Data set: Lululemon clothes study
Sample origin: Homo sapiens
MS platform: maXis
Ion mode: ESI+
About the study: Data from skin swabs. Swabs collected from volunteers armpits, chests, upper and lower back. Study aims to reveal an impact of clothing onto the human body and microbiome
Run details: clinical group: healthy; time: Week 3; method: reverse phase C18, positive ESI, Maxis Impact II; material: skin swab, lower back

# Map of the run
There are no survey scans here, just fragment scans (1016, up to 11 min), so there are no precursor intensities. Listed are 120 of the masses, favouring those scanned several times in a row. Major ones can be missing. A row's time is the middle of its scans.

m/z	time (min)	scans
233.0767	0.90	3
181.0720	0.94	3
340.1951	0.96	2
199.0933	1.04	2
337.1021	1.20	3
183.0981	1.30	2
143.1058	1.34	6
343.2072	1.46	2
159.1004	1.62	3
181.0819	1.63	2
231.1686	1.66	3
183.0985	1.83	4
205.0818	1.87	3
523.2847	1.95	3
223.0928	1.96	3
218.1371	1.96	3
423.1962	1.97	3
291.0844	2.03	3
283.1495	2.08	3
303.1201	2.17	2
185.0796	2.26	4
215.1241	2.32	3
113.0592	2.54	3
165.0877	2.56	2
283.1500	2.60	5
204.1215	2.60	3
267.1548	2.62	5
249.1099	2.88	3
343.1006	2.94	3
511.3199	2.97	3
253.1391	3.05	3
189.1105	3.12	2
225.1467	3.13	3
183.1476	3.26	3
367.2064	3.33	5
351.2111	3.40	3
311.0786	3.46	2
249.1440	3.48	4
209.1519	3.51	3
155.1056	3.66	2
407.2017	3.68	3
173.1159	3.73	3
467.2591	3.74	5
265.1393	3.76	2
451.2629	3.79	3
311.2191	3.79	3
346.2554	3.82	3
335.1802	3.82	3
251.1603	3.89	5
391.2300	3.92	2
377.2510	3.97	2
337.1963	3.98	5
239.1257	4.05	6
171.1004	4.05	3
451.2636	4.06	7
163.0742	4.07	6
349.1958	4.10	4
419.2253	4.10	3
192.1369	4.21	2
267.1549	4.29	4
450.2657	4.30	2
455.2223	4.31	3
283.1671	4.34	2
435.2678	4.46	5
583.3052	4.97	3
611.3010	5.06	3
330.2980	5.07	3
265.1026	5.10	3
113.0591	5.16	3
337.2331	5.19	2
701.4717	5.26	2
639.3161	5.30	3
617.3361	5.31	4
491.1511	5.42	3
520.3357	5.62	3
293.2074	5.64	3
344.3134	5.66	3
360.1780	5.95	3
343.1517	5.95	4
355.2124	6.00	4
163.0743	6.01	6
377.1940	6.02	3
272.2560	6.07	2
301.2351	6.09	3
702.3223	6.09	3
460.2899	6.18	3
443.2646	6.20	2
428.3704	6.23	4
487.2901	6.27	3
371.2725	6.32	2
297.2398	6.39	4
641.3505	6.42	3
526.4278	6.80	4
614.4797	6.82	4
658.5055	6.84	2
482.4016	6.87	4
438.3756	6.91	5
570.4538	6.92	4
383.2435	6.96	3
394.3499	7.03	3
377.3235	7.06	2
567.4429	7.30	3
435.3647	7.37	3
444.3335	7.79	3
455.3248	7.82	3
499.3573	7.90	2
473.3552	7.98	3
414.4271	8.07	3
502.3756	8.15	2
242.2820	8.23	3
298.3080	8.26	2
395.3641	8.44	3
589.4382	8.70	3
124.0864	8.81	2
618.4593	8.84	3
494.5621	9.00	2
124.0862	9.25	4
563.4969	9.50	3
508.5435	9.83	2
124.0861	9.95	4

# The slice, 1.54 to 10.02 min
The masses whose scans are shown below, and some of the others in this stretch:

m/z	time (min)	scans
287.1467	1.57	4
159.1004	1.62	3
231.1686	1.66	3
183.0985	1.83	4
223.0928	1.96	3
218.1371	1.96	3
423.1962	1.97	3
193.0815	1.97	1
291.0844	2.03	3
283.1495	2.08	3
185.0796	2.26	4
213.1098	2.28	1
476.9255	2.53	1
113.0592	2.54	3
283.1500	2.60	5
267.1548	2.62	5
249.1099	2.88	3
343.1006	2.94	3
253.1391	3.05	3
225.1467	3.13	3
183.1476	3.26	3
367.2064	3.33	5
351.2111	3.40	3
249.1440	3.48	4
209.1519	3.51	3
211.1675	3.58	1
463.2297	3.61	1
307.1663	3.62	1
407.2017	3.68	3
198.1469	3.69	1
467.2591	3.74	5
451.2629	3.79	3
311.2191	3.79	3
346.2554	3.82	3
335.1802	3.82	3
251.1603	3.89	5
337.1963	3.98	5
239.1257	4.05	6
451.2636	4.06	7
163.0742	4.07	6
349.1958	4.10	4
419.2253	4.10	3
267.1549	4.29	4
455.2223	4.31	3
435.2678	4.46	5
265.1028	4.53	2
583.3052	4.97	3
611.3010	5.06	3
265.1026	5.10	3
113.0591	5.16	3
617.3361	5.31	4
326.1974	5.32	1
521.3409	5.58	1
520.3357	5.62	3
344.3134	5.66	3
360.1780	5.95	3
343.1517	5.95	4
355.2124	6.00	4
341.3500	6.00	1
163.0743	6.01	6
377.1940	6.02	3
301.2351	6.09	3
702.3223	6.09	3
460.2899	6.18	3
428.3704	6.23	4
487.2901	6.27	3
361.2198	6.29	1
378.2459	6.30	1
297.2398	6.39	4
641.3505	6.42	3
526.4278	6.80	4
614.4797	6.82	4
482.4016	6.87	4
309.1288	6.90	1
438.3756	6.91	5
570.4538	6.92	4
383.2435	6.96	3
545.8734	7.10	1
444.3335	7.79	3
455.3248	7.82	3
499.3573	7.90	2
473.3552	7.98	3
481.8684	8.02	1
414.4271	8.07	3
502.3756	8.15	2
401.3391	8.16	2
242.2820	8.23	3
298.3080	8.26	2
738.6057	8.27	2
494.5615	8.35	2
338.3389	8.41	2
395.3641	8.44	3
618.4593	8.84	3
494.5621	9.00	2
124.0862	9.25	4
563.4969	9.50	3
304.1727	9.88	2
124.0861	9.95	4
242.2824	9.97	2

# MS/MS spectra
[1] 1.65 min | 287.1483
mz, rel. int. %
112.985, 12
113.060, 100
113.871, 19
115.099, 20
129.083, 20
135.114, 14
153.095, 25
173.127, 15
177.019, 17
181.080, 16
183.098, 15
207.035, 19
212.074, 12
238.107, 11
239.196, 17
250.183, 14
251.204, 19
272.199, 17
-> Tentatively C=C(C)C(=O)OCCOCCOCCOC(=O)C(=C)C (C14H22O6, [M+H]+). Much of the strong signal is not assigned to this ion.

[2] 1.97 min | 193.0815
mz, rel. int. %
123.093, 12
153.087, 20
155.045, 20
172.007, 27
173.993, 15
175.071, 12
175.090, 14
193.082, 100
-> Tentative composition C9H14NaO3+. This ion alone may not settle the call.

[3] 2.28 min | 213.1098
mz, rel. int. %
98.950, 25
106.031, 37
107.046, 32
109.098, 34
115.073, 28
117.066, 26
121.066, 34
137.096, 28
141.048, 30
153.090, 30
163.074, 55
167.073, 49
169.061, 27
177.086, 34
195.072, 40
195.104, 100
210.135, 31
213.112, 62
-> Tentative composition C11H17O4+. A better scan would help confirm this. Much of the strong signal is not assigned to this ion.

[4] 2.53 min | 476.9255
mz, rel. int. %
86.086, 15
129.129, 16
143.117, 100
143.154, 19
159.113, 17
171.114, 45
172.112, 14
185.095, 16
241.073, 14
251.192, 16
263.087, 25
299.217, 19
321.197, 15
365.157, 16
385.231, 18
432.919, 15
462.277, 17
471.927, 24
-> Small ions: 143.154 C8H19N2+.

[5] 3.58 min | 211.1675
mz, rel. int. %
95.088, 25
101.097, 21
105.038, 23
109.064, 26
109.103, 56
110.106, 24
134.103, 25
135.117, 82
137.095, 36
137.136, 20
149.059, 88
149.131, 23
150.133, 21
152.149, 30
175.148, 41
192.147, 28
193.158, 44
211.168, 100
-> Tentative composition C13H23O2+. Much of the strong signal is not assigned to this ion.

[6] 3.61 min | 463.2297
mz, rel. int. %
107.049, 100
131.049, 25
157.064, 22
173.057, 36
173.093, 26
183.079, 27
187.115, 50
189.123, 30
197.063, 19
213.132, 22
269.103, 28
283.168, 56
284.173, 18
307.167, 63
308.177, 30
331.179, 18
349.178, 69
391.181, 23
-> Tentatively OCC1OC(OC(CCCCc2ccc(O)cc2)CCc2ccc(O)cc2)C(O)C(O)C1O or a related isomer (C25H34O8, [M+H]+). (p = 0.58).
Fragment ions:
349.178: C23H25O3+
331.179: C16H27O7+ (C9H8O lost)
283.168: C19H23O2+ (C6H12O6 lost)
269.103: C13H17O6+ (C12H18O2 lost)
183.079: C13H11O+
157.064: C11H9O+
131.049: C9H7O+
107.049: C7H7O+
Chance of each structure for C25H34O8 [M+H]+:
OCC1OC(OC(CCCCc2ccc(O)cc2)CCc2ccc(O)cc2)C(O)C(O)C1O (31%)
other (69%)

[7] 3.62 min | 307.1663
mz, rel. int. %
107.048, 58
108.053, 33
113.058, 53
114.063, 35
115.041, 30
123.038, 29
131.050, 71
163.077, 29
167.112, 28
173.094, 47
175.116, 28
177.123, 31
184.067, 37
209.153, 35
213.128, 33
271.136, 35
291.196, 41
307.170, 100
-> Tentative composition C21H23O2+. Possibly formed in the source. Much of the strong signal is not assigned to this ion.

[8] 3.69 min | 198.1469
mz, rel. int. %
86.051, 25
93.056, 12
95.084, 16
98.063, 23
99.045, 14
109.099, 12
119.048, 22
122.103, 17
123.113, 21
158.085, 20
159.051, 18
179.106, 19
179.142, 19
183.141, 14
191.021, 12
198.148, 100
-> Tentative composition C11H20NO2+. A better scan would help confirm this.

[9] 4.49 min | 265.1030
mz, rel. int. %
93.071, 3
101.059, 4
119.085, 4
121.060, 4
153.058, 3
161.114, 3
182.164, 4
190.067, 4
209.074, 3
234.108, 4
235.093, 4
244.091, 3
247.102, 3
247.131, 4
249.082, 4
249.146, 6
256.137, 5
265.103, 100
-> Tentative composition C12H18NaO5+. This ion alone may not settle the call.

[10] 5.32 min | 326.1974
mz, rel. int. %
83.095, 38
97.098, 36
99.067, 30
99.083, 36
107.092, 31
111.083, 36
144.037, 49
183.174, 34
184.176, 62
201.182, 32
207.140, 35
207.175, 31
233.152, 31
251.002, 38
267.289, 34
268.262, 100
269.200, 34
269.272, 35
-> No confident match or formula.

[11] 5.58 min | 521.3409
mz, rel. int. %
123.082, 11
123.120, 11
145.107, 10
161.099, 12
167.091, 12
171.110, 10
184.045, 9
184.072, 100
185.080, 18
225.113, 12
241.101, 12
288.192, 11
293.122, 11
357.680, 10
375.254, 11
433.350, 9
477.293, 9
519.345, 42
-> Tentative composition C26H51NO7P+. What was isolated is the M+1 isotope of that ion. (p = 0.55)

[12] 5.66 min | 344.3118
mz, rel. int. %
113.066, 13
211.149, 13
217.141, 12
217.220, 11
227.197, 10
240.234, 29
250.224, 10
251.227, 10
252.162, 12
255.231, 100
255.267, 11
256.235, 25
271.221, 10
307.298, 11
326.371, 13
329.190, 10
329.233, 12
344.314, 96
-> Tentative composition C20H42NO3+. A better scan would help confirm this.

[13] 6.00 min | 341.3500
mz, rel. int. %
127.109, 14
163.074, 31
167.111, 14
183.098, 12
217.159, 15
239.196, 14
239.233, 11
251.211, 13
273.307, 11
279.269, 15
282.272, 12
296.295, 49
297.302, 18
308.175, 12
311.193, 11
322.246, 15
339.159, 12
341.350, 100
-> Ion formula C21H45N2O+; adduct and structure open. A better scan would help confirm this. Much of the strong signal is not assigned to this ion.

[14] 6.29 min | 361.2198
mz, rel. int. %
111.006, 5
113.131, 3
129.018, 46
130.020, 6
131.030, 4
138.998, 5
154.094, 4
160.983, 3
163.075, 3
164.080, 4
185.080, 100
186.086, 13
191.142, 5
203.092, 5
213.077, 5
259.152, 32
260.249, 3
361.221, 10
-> Likely Tributyl citrate, CCCCOC(=O)CC(O)(CC(=O)OCCCC)C(=O)OCCCC (C18H32O7, [M+H]+). (p = 0.83). Likely class: Carboxylic acids and derivatives.
Fragment ions:
361.221: C18H33O7+ precursor
259.152: C13H23O5+ (C5H10O2 lost)
203.092: C9H15O5+ (C9H18O2 lost)
191.142: C13H19O+
185.080: C9H13O4+ (C9H20O3 lost)
129.018: C5H5O4+
111.006: C5H3O3+
Chance of each structure for C18H32O7 [M+H]+:
Tributyl citrate, CCCCOC(=O)CC(O)(CC(=O)OCCCC)C(=O)OCCCC (83%)
other (17%)

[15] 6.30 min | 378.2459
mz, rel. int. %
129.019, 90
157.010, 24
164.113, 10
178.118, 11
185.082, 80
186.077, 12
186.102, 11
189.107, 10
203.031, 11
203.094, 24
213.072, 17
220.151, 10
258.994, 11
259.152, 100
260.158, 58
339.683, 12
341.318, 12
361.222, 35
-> Comes out with scan 14, and the two masses fit one molecule, C18H32O7, as [M+H]+ there and [M+NH4]+ here. So this ion is probably C18H36NO7+.
Fragment ions:
361.222: C18H33O7+ (NH3 lost)
259.152: C13H23O5+ (C5H13NO2 lost)
186.077: C8H12NO4+
185.082: C9H13O4+
129.019: C5H5O4+

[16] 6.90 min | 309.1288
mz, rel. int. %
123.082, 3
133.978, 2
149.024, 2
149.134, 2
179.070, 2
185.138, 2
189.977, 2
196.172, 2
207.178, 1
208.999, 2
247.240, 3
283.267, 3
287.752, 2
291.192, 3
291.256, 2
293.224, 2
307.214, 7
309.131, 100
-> Small ions: 149.134 C11H17+, 123.082 C8H11O+.

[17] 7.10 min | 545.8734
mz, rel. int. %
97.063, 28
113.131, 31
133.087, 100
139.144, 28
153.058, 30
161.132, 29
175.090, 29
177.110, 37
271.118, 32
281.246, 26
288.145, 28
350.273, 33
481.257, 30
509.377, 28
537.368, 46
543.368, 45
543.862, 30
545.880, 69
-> Small ions: 113.131 C8H17+.

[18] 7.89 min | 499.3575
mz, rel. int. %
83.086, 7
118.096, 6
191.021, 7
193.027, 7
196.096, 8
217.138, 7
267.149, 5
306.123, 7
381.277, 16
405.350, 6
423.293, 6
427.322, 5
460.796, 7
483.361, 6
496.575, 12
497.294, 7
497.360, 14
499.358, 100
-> Small ions: 118.096 C4H12N3O+, 83.086 C6H11+.

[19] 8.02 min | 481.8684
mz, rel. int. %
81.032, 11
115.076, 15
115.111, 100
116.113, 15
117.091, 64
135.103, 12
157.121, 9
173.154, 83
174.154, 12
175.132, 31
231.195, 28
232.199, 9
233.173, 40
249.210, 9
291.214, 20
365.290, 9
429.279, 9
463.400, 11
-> No confident match or formula.

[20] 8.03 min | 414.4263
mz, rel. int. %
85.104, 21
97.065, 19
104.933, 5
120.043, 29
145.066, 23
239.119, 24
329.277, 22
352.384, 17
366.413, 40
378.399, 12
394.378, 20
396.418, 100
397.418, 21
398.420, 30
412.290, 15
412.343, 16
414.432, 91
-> Tentative composition C26H56NO2+. A better scan would help confirm this.

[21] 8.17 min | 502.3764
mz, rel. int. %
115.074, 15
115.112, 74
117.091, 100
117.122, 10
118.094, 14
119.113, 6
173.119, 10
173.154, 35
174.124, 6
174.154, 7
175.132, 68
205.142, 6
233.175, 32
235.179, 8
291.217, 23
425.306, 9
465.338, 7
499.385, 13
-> Formula candidates: C27H52NO7+ 0.12.

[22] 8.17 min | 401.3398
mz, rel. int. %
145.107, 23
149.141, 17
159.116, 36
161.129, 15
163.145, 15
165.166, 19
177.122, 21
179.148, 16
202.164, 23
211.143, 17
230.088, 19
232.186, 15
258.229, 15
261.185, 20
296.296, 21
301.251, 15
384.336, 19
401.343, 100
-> Tentative composition C27H45O2+. Much of the strong signal is not assigned to this ion.

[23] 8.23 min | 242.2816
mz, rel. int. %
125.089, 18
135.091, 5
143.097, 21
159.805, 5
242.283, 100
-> Tentative composition C16H36N+. A better scan would help confirm this.

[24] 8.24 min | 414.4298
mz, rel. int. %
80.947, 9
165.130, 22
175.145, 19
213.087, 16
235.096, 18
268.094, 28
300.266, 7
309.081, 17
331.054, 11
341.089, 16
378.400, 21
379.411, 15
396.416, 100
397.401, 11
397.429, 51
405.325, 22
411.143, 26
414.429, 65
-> Tentative composition C26H56NO2+. A better scan would help confirm this.

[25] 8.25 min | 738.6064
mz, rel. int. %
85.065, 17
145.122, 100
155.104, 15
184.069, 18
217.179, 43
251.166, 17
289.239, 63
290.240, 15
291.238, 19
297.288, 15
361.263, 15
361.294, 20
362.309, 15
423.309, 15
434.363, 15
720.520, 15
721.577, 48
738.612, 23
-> Losses from the precursor: NH3 to 721.577.

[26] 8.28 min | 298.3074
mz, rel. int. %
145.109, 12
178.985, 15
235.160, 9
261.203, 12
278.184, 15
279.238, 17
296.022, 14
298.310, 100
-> Tentative composition C19H40NO+. A better scan would help confirm this.

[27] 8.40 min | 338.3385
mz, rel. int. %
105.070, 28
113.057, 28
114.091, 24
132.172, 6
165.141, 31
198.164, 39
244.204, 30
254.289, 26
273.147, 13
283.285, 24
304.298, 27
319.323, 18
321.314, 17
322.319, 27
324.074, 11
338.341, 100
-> Tentative composition C22H44NO+. A better scan would help confirm this.

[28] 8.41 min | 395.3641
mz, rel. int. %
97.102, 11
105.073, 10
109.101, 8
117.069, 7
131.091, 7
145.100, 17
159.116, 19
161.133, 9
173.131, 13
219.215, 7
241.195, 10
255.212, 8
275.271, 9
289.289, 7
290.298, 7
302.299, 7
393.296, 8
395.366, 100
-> Tentative composition C29H47+. A better scan would help confirm this. (p = 0.76).
Fragment ions:
395.366: C29H47+ precursor
289.289: C21H37+ (C8H10 lost)
275.271: C20H35+ (C9H12 lost)
255.212: C19H27+ (C10H20 lost)
241.195: C18H25+ (C11H22 lost)
173.131: C13H17+
161.133: C12H17+
159.116: C12H15+
145.100: C11H13+
117.069: C9H9+
109.101: C8H13+
97.102: C7H13+
Chance of each structure for C29H46 [M+H]+:
C=C1CCC(C)CC1=CC=C1CCCC2(C)C1CCC2C(C)C=CC(C)C(C)C (9%)
C=C1C(C)CC(=CC=C2CCCC3(C)C2CCC3C(C)C=CCC(C)C)CC1C (5%)
C=C1CCC(C)CC1=CC=C1CCCC2(C)C1CCC2C(C)CC=CCC(C)C (4%)
other (82%)

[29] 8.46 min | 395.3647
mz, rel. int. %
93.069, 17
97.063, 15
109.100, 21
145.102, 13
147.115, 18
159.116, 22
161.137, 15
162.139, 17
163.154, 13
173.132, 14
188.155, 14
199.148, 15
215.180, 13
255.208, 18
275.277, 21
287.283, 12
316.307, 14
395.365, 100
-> Tentative composition C29H47+. A better scan would help confirm this.

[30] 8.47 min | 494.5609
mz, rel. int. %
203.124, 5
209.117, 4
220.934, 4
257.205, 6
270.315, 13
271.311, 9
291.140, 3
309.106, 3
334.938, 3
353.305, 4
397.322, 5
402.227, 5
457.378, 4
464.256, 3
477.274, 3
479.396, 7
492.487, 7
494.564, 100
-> Tentative composition C34H72N+. A better scan would help confirm this.

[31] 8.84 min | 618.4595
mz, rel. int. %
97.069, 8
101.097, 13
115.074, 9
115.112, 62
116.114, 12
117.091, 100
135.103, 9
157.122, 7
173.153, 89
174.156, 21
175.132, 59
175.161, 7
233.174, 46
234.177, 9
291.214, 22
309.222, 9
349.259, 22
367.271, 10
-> Formula candidates: C33H64NO9+ 0.21.

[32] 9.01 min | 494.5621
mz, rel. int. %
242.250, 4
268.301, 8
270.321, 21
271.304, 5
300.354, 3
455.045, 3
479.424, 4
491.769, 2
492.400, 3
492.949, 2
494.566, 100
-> Tentative composition C34H72N+.

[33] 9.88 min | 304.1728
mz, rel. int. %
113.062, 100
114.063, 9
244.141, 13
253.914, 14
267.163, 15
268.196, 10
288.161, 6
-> Ion C14H26NO6+, likely [M+NH4]+ of C14H22O6; structure open. A better scan would help confirm this. (p = 0.71).
Fragment ions:
113.062: C6H9O2+ (C8H17NO4 lost)
Chance of each structure for C14H22O6 [M+NH4]+:
C=C(C)C(=O)OCCOCCOCCOC(=O)C(=C)C (36%)
CC=CC(=O)OCCOCCOCCOC(=O)C=CC (3%)
other (61%)

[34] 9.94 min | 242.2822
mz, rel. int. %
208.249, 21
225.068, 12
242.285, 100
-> Tentative composition C16H36N+. A better scan would help confirm this.

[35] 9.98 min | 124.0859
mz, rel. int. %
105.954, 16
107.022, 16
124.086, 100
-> Ion formula C6H10N3+; adduct and structure open. A better scan would help confirm this.

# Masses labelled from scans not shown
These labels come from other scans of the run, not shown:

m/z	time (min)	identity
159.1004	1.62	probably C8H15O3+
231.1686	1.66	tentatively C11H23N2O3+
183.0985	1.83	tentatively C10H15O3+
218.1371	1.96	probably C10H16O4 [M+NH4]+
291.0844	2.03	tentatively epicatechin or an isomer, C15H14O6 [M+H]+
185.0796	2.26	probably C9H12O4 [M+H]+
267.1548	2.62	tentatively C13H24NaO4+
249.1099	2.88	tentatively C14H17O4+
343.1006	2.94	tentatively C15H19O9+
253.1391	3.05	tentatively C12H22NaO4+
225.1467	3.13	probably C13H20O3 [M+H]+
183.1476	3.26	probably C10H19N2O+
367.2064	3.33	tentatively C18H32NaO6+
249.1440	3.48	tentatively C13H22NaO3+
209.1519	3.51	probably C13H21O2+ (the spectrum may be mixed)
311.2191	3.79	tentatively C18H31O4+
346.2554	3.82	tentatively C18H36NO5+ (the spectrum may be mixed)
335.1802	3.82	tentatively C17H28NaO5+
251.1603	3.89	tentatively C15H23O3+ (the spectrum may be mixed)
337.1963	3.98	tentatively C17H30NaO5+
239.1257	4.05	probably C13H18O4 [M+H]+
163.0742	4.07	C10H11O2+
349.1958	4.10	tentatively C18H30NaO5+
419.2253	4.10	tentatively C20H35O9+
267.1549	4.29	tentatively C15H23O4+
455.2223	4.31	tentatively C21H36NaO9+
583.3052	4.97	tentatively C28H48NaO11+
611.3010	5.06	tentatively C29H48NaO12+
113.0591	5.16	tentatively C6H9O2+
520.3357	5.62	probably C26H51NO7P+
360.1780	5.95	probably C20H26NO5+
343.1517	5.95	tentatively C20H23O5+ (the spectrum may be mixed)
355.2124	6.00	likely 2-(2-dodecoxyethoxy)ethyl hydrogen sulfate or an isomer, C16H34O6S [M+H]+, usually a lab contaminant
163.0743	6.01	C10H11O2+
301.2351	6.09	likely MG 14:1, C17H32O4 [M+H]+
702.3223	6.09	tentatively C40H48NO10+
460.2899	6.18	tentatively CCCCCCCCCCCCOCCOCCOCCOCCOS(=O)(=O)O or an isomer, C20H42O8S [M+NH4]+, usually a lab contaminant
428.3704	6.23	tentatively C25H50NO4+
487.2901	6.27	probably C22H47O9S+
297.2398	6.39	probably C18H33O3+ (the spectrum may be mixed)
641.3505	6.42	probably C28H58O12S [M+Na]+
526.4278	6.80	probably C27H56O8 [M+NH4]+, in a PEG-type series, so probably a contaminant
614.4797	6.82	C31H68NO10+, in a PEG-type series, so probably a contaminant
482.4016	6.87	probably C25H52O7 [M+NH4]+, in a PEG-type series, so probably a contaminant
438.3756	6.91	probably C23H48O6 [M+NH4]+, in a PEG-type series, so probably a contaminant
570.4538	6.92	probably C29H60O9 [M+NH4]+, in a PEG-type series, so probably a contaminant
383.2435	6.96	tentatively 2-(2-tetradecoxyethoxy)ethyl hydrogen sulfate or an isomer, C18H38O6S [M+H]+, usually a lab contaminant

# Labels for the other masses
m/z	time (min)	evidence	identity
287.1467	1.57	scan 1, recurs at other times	tentatively C=C(C)C(=O)OCCOCCOCCOC(=O)C(=C)C, C14H22O6 [M+H]+ (the spectrum may be mixed), usually a lab contaminant (perhaps background, or a peak's tail)
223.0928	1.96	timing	probably [M+Na]+ of the molecule that gives 218.1371 (C10H16O4)
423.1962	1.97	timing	probably [2M+Na]+ of the molecule that gives 218.1371 (C10H16O4)
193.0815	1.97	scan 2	tentatively C9H14NaO3+
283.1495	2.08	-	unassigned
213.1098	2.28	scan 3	tentatively C11H17O4+ (the spectrum may be mixed)
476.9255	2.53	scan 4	unassigned
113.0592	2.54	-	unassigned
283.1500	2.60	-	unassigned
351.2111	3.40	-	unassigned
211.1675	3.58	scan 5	tentatively C13H23O2+ (the spectrum may be mixed)
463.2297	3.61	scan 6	tentatively OCC1OC(OC(CCCCc2ccc(O)cc2)CCc2ccc(O)cc2)C(O)C(O)C1O or an isomer, C25H34O8 [M+H]+
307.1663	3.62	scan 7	tentatively C21H23O2+ (the spectrum may be mixed)
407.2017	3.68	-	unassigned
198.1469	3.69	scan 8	tentatively C11H20NO2+
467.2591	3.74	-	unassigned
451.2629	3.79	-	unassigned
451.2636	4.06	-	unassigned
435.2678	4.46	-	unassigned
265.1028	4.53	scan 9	tentatively C12H18NaO5+
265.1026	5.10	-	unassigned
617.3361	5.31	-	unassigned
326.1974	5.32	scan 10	unassigned
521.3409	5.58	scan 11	perhaps an isotope peak of C26H51NO7P+
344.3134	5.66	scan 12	tentatively C20H42NO3+
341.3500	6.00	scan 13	probably C21H45N2O+ (the spectrum may be mixed)
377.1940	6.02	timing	probably [M+Na]+ of the molecule that gives 355.2124 (likely 2-(2-dodecoxyethoxy)ethyl hydrogen sulfate or an isomer), usually a lab contaminant
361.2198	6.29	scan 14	likely Tributyl citrate, C18H32O7 [M+H]+, usually a lab contaminant
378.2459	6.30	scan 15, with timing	probably [M+NH4]+ of the molecule that gives 361.2198 (likely Tributyl citrate), usually a lab contaminant
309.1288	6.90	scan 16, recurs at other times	unassigned (perhaps background, or a peak's tail)
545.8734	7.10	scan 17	unassigned
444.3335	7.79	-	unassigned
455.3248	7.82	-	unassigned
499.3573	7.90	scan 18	unassigned
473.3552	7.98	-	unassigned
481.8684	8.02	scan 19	unassigned
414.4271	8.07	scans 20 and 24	tentatively C26H56NO2+
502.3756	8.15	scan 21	unassigned
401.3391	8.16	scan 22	tentatively C27H45O2+ (the spectrum may be mixed)
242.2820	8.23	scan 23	tentatively C16H36N+
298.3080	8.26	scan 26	tentatively C19H40NO+
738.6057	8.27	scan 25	unassigned
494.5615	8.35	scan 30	tentatively C34H72N+
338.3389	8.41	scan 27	tentatively C22H44NO+
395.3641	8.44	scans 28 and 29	tentatively C29H47+
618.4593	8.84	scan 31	unassigned
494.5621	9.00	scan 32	tentatively C34H72N+
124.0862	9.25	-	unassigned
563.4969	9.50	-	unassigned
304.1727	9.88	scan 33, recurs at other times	probably C14H22O6 [M+NH4]+ (perhaps background, or a peak's tail)
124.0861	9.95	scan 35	probably C6H10N3+
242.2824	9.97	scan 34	tentatively C16H36N+

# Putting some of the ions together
- At 1.96 min, 3 masses probably come from one molecule, C10H16O4: 218.1371 [M+NH4]+, 223.0928 [M+Na]+ and 423.1962 [2M+Na]+.
- At 6.00 min, 2 masses probably come from one molecule, likely 2-(2-dodecoxyethoxy)ethyl hydrogen sulfate or an isomer (C16H34O6S), usually a lab contaminant: 355.2124 [M+H]+ and 377.1940 [M+Na]+.
- At 6.29 min, 2 masses probably come from one molecule, likely Tributyl citrate (C18H32O7), usually a lab contaminant: 361.2198 [M+H]+ and 378.2459 [M+NH4]+.